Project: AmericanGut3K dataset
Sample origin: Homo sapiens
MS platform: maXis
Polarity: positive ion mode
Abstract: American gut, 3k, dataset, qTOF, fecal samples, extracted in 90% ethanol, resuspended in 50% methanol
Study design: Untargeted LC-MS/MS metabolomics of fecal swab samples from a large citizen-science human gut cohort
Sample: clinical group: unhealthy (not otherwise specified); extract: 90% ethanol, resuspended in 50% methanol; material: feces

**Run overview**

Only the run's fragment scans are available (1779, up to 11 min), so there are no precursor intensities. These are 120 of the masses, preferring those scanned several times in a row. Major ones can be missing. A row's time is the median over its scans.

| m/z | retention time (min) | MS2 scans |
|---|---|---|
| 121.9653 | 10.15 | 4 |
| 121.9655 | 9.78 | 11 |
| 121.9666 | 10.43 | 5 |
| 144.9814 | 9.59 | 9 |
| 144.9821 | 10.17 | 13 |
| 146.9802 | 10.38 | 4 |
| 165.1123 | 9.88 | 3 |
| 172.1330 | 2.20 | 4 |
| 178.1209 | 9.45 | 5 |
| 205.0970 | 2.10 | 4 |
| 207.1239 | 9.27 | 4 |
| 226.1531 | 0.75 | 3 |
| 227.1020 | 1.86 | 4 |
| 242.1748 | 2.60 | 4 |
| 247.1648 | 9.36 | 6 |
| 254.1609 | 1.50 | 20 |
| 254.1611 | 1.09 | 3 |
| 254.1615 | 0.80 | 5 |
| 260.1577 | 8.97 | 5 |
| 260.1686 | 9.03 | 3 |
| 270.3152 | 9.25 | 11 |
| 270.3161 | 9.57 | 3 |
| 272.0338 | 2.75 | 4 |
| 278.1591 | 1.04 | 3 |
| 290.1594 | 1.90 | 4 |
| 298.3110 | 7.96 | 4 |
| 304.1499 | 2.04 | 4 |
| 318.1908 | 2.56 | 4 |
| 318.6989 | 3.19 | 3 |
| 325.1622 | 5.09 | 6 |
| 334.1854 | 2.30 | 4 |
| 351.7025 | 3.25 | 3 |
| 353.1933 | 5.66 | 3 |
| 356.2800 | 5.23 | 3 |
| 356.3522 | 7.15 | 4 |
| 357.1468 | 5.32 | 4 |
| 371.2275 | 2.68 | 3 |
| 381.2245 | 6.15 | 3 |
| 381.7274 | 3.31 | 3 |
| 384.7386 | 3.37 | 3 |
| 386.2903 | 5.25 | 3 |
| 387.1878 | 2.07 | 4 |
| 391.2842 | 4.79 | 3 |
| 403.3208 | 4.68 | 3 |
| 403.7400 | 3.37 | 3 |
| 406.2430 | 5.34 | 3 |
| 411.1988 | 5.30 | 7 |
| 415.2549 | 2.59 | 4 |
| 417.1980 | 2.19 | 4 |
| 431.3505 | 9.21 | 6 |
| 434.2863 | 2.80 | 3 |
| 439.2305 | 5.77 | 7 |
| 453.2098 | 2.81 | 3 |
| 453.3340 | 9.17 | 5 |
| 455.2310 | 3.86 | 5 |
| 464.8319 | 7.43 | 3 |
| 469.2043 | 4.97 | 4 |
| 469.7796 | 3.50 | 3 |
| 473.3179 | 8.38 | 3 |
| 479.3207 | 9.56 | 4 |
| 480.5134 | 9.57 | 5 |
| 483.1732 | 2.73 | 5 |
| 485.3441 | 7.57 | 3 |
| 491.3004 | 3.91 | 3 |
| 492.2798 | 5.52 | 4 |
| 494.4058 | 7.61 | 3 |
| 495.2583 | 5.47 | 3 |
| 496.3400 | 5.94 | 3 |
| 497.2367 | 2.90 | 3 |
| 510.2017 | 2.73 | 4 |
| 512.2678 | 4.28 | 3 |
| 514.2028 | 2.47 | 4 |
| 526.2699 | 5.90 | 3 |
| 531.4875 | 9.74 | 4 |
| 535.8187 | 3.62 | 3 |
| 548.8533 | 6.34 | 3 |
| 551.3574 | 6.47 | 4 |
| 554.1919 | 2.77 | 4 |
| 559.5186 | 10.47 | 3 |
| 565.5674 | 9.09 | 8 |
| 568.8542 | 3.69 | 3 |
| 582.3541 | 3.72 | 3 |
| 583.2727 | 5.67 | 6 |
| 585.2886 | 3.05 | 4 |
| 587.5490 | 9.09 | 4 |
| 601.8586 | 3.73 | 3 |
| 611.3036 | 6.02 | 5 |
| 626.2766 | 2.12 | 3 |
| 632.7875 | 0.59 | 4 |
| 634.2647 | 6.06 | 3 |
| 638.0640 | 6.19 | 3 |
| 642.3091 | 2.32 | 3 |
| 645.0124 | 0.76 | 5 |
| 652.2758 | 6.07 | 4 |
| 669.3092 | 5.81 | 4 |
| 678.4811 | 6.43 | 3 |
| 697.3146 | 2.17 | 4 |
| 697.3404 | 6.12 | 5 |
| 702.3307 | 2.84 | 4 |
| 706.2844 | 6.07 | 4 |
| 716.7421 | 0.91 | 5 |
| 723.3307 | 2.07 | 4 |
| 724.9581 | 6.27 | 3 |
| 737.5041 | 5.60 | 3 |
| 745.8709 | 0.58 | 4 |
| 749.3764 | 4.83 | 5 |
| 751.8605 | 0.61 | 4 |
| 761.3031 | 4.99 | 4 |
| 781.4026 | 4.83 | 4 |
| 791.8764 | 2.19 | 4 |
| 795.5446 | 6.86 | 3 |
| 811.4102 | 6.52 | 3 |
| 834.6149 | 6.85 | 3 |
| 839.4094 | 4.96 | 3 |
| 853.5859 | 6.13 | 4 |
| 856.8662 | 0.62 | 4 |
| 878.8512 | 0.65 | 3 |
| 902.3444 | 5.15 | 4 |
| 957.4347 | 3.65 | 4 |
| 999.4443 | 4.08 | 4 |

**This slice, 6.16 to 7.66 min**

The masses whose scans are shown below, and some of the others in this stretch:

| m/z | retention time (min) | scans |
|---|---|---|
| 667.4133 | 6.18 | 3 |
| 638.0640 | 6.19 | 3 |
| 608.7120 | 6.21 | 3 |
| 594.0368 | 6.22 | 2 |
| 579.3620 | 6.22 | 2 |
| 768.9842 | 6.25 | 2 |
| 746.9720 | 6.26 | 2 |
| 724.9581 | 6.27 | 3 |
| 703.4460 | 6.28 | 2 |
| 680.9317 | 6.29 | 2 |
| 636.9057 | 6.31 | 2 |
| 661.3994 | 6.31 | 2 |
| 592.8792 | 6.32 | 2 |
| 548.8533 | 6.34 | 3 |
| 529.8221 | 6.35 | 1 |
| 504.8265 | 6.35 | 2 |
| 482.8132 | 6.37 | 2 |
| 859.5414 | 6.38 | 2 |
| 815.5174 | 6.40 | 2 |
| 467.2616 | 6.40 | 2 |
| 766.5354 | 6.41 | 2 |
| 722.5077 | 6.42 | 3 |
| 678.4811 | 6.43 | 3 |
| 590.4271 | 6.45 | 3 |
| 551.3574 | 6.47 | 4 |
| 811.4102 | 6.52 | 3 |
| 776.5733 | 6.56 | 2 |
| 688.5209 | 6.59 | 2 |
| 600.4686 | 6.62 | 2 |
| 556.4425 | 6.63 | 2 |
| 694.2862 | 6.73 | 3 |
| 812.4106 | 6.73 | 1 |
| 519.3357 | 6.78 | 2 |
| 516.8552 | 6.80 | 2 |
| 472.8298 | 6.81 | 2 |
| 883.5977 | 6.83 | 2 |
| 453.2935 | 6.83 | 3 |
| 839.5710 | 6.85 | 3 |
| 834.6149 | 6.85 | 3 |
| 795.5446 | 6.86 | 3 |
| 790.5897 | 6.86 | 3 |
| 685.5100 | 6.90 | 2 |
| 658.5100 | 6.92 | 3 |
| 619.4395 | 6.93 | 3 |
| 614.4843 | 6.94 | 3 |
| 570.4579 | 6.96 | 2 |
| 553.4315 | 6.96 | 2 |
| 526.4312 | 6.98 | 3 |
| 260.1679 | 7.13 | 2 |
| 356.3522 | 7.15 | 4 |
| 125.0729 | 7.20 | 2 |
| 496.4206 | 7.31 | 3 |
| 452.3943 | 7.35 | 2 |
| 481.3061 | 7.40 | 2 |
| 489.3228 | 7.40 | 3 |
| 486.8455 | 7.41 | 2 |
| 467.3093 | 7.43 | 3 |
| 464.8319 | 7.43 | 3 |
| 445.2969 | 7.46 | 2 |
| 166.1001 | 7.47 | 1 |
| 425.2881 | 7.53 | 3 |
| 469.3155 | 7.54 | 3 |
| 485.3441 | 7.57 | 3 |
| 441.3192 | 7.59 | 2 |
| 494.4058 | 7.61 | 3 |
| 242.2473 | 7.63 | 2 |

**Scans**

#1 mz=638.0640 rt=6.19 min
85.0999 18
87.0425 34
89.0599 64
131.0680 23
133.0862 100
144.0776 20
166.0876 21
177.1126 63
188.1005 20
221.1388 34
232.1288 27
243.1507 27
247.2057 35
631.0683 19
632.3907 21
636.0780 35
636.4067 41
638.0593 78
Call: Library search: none. Formula: undetermined. By mass alone: 89.0599 C4H9O2+, 85.0999 C6H13+.

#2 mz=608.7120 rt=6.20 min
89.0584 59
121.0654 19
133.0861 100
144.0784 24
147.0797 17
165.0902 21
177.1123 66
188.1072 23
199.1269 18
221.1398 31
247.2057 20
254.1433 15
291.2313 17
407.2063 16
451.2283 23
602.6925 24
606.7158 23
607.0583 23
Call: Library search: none. Formula: undetermined. By mass alone: 121.0654 C8H9O+, 89.0584 C4H9O2+.

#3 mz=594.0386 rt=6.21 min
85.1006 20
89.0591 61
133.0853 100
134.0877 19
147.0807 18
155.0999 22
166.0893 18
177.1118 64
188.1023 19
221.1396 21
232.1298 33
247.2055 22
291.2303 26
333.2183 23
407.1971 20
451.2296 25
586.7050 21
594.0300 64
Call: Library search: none. Formula: undetermined. By mass alone: 89.0591 C4H9O2+, 85.1006 C6H13+.

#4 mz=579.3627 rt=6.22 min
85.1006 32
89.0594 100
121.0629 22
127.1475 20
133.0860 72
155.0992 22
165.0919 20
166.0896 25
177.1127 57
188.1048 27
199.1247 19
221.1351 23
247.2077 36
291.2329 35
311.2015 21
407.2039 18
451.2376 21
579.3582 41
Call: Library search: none. Formula: undetermined. By mass alone: 127.1475 C9H19+, 89.0594 C4H9O2+, 85.1006 C6H13+.

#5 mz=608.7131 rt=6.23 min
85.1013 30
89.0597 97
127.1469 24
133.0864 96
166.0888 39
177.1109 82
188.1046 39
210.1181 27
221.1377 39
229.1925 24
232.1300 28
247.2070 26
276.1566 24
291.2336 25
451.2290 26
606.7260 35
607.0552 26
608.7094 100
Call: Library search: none. Formula: undetermined. By mass alone: 127.1469 C9H19+, 89.0597 C4H9O2+, 85.1013 C6H13+.

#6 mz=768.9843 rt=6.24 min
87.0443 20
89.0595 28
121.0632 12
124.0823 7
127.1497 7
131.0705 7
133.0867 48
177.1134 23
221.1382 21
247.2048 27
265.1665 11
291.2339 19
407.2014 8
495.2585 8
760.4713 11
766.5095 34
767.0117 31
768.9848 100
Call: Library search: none. Formula: undetermined. By mass alone: 131.0705 C6H11O3+, 89.0595 C4H9O2+, 87.0443 C4H7O2+.

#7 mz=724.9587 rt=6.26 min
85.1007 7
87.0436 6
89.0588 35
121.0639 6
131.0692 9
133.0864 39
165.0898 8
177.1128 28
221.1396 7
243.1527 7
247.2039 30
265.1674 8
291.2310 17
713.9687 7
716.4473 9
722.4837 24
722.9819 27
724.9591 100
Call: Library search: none. Formula: undetermined. By mass alone: 89.0588 C4H9O2+, 87.0436 C4H7O2+, 85.1007 C6H13+.

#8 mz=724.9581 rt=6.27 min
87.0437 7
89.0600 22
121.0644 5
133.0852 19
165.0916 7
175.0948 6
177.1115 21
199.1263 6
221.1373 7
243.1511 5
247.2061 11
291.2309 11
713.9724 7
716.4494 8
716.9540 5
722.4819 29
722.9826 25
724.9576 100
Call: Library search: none. Formula: undetermined. By mass alone: 165.0916 C10H13O2+, 89.0600 C4H9O2+, 87.0437 C4H7O2+.

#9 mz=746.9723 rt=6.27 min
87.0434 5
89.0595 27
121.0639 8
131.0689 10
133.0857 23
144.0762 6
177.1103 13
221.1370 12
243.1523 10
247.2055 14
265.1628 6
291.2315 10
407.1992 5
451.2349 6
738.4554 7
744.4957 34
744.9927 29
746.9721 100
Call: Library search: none. Formula: undetermined. By mass alone: 89.0595 C4H9O2+, 87.0434 C4H7O2+.

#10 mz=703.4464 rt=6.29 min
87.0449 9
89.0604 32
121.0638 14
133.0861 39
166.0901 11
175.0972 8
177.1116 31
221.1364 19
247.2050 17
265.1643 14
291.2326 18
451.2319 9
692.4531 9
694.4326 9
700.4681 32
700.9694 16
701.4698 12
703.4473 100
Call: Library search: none. Formula: undetermined. By mass alone: 89.0604 C4H9O2+.

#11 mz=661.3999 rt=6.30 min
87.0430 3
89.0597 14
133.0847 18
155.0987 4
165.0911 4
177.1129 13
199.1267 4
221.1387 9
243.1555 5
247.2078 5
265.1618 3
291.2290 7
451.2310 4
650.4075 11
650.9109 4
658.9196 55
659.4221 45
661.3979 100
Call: Ion formula probably C30H61O15+.

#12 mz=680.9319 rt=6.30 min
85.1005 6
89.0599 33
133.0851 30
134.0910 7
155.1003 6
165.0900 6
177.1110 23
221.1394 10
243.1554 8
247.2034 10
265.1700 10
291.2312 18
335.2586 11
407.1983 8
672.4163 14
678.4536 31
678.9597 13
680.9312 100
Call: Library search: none. Formula: undetermined. By mass alone: 89.0599 C4H9O2+, 85.1005 C6H13+.

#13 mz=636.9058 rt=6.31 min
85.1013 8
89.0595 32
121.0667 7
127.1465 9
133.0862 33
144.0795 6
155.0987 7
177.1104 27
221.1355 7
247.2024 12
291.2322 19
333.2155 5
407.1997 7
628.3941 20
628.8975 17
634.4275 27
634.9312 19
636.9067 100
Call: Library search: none. Formula: undetermined. By mass alone: 89.0595 C4H9O2+, 85.1013 C6H13+.

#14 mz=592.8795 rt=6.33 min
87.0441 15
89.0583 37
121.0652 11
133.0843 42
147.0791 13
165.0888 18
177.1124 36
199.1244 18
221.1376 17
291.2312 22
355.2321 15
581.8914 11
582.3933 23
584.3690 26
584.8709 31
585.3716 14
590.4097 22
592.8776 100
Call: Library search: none. Formula: undetermined. By mass alone: 121.0652 C8H9O+, 87.0441 C4H7O2+.

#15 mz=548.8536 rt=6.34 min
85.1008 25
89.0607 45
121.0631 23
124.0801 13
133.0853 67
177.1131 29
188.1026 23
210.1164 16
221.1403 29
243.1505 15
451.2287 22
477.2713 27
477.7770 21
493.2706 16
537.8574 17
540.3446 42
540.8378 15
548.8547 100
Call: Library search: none. Formula: undetermined. By mass alone: 85.1008 C6H13+.

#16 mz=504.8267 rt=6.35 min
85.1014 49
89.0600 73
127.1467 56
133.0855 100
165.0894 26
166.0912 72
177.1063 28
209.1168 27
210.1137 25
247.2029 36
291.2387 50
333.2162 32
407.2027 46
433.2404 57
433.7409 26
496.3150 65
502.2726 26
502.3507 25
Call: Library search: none. Formula: undetermined. By mass alone: 127.1467 C9H19+, 89.0600 C4H9O2+, 85.1014 C6H13+.

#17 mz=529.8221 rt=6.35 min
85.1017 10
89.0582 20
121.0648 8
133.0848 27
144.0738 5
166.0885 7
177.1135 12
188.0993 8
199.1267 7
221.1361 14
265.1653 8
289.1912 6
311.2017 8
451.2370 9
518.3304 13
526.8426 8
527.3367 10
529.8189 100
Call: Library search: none. Formula: undetermined. By mass alone: 121.0648 C8H9O+, 85.1017 C6H13+.

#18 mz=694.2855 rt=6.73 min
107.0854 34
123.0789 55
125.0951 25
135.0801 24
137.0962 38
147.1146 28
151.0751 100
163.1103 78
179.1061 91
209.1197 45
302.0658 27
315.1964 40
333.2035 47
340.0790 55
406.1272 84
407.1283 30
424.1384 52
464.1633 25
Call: C37H44NO12+; most likely C37H43NO12 as [M+H]+. No structure assigned.
Fragment ions: 107.0854 = C8H11+; 125.0951 = C8H13O+; 135.0801 = C9H11O+; 137.0962 = C9H13O+; 151.0751 = C9H11O2+; 163.1103 = C11H15O+; 179.1061 = C11H15O2+; 209.1197 = C15H15N+•; 302.0658 = C15H12NO6+; 315.1964 = C20H27O3+; 333.2035 = C20H29O4+; 340.0790 = C18H14NO6+; 406.1272 = C23H20NO6+; 424.1384 = C23H22NO7+

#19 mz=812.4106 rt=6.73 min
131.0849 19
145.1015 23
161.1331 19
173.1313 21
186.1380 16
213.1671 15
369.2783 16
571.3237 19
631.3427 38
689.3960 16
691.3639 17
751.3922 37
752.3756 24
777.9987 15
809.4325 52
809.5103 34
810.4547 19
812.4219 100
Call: Ion formula probably C39H64NaO16+. What was isolated is the M+1 isotope of that ion.

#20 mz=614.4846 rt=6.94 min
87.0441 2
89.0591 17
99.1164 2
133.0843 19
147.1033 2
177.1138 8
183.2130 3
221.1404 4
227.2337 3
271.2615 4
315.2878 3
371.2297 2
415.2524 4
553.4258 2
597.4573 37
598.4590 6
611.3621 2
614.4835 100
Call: Ion formula C31H68NO10+; adduct and structure open.
Fragment ions: 87.0441 = C4H7O2+; 89.0591 = C4H9O2+; 99.1164 = C7H15+; 221.1404 = C13H19NO2+•; 271.2615 = C17H35O2+; 315.2878 = C19H39O3+; 415.2524 = C18H39O10+; 553.4258 = C29H61O9+ (loss of C2H7NO); 597.4573 = C31H65O10+ (loss of NH3); 614.4835 = C31H68NO10+ (precursor)

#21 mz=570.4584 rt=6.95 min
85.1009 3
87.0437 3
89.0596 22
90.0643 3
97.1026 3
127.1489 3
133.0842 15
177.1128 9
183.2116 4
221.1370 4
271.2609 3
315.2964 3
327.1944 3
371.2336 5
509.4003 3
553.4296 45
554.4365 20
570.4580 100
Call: C29H64NO9+; most likely C29H60O9 as [M+NH4]+. No structure assigned.
Fragment ions: 85.1009 = C6H13+; 87.0437 = C4H7O2+; 89.0596 = C4H9O2+; 221.1370 = C10H21O5+; 271.2609 = C17H35O2+; 509.4003 = C27H57O8+ (loss of C2H7NO); 553.4296 = C29H61O9+ (loss of NH3); 570.4580 = C29H64NO9+ (precursor)
Ranked candidates for C29H60O9 [M+NH4]+: 0.33 CCCCCCCCCCCCCOCCOCCOCCOCCOCCOCCOCCOCCO; 0.07 CC(C)CCCCCCCCCCOCCOCCOCCOCCOCCOCCOCCOCCO; 0.60 something else

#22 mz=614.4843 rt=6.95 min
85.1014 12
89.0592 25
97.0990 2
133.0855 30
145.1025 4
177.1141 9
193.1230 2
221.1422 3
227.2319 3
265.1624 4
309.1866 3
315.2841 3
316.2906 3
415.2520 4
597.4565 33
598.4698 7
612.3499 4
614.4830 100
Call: Ion formula C31H68NO10+; adduct and structure open.
Fragment ions: 85.1014 = C6H13+; 89.0592 = C4H9O2+; 193.1230 = C12H17O2+; 265.1624 = C12H25O6+; 415.2520 = C18H39O10+; 597.4565 = C31H65O10+ (loss of NH3); 614.4830 = C31H68NO10+ (precursor)

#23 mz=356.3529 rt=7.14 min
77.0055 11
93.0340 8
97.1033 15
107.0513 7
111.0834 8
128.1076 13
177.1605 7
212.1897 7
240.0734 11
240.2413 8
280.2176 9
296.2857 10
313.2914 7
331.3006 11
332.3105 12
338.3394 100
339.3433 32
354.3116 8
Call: Ion formula C22H46NO2+; adduct and structure open.
Fragment ions: 128.1076 = C7H14NO+; 338.3394 = C22H44NO+ (loss of H2O)

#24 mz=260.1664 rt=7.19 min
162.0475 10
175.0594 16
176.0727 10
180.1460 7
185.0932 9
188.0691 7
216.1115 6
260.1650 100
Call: Ion formula probably C16H22NO2+. This scan alone may not settle the call.

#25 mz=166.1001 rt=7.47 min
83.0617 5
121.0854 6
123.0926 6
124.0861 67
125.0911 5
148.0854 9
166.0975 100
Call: C8H12N3O+; most likely C8H11N3O as [M+H]+. No structure assigned.
Fragment ions: 124.0861 = C6H10N3+ (loss of C2H2O); 148.0854 = C8H10N3+ (loss of H2O); 166.0975 = C8H12N3O+ (precursor)
Ranked candidates for C8H11N3O [M+H]+: 0.06 N-(2,4-diaminophenyl)acetamide, CC(=O)Nc1ccc(N)cc1N; 0.05 CC(=O)Nc1ccc(C)c(N)n1 (in silico); 0.04 CC(=O)Nc1nc(N)ccc1C (in silico); 0.04 CC(=O)Nc1cc(C)cc(N)n1 (in silico); 0.81 something else

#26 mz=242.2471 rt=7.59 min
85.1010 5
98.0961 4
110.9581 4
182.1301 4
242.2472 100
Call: Ion formula C15H32NO+; adduct and structure open.
Fragment ions: 85.1010 = C6H13+; 98.0961 = C6H12N+; 242.2472 = C15H32NO+ (precursor)

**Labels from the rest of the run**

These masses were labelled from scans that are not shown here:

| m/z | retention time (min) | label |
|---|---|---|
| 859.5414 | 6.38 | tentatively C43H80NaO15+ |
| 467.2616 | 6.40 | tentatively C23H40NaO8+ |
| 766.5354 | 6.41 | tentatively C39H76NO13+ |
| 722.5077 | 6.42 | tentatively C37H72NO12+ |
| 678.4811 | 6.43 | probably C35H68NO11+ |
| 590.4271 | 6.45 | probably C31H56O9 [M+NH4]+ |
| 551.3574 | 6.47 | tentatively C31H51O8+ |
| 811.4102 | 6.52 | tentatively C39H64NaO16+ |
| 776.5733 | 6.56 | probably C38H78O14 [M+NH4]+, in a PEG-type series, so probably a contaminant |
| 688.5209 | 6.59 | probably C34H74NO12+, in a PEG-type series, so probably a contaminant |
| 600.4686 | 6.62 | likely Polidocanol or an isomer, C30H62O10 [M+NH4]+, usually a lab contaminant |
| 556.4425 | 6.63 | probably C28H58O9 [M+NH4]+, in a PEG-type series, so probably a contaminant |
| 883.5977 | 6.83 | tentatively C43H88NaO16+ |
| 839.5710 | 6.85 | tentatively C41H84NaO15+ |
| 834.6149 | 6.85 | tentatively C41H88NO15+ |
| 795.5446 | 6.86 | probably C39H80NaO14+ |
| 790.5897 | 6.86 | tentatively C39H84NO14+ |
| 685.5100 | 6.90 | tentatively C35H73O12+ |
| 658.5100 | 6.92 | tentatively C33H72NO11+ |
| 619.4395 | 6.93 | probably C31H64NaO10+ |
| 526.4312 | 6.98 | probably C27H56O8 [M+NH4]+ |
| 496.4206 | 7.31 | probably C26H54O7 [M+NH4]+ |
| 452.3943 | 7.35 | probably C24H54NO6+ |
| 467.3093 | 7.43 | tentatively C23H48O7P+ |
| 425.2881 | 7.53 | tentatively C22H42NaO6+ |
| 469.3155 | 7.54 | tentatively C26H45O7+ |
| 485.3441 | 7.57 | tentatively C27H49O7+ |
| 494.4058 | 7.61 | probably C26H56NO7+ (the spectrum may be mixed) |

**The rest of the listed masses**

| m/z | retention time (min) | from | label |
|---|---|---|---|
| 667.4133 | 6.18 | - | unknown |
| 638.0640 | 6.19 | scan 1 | unknown |
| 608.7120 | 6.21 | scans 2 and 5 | unknown |
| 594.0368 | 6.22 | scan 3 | unknown |
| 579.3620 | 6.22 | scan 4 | unknown |
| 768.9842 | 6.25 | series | probably a PEG-type polymer or detergent, one of a series 44.026 Da apart in neutral mass |
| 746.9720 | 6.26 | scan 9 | unknown |
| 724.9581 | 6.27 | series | probably a PEG-type polymer or detergent, one of a series 44.026 Da apart in neutral mass |
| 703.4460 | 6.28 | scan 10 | unknown |
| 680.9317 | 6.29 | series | probably a PEG-type polymer or detergent, one of a series 44.026 Da apart in neutral mass |
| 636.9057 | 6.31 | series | probably a PEG-type polymer or detergent, one of a series 44.026 Da apart in neutral mass |
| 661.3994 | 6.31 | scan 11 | tentatively C30H61O15+ |
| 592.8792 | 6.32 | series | probably a PEG-type polymer or detergent, one of a series 44.026 Da apart in neutral mass |
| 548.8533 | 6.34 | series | probably a PEG-type polymer or detergent, one of a series 44.026 Da apart in neutral mass |
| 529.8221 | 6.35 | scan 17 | unknown |
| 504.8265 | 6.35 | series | probably a PEG-type polymer or detergent, one of a series 44.026 Da apart in neutral mass |
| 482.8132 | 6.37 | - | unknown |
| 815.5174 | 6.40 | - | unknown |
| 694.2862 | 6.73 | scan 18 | probably C37H43NO12 [M+H]+ |
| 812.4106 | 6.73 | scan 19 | perhaps an isotope peak of C39H64NaO16+ |
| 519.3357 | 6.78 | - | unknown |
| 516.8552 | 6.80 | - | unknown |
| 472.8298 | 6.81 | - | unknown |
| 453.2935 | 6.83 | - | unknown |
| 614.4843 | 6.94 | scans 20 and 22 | C31H68NO10+ |
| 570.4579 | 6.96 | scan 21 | probably C29H60O9 [M+NH4]+ |
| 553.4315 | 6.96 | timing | probably [M+H]+ of the molecule that gives 570.4579 (C29H60O9) |
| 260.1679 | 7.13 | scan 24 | tentatively C16H22NO2+ |
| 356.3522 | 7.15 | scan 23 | C22H46NO2+ |
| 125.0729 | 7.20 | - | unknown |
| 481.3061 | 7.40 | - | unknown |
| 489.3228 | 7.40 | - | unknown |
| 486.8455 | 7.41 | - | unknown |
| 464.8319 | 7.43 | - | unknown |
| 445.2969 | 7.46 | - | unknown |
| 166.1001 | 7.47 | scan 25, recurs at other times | probably C8H11N3O [M+H]+ (perhaps background, or a peak's tail) |
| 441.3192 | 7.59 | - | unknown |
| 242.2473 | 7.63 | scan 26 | C15H32NO+ |

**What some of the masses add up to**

- At 6.96 min, 2 masses probably come from one molecule, C29H60O9: 570.4579 [M+NH4]+ and 553.4315 [M+H]+.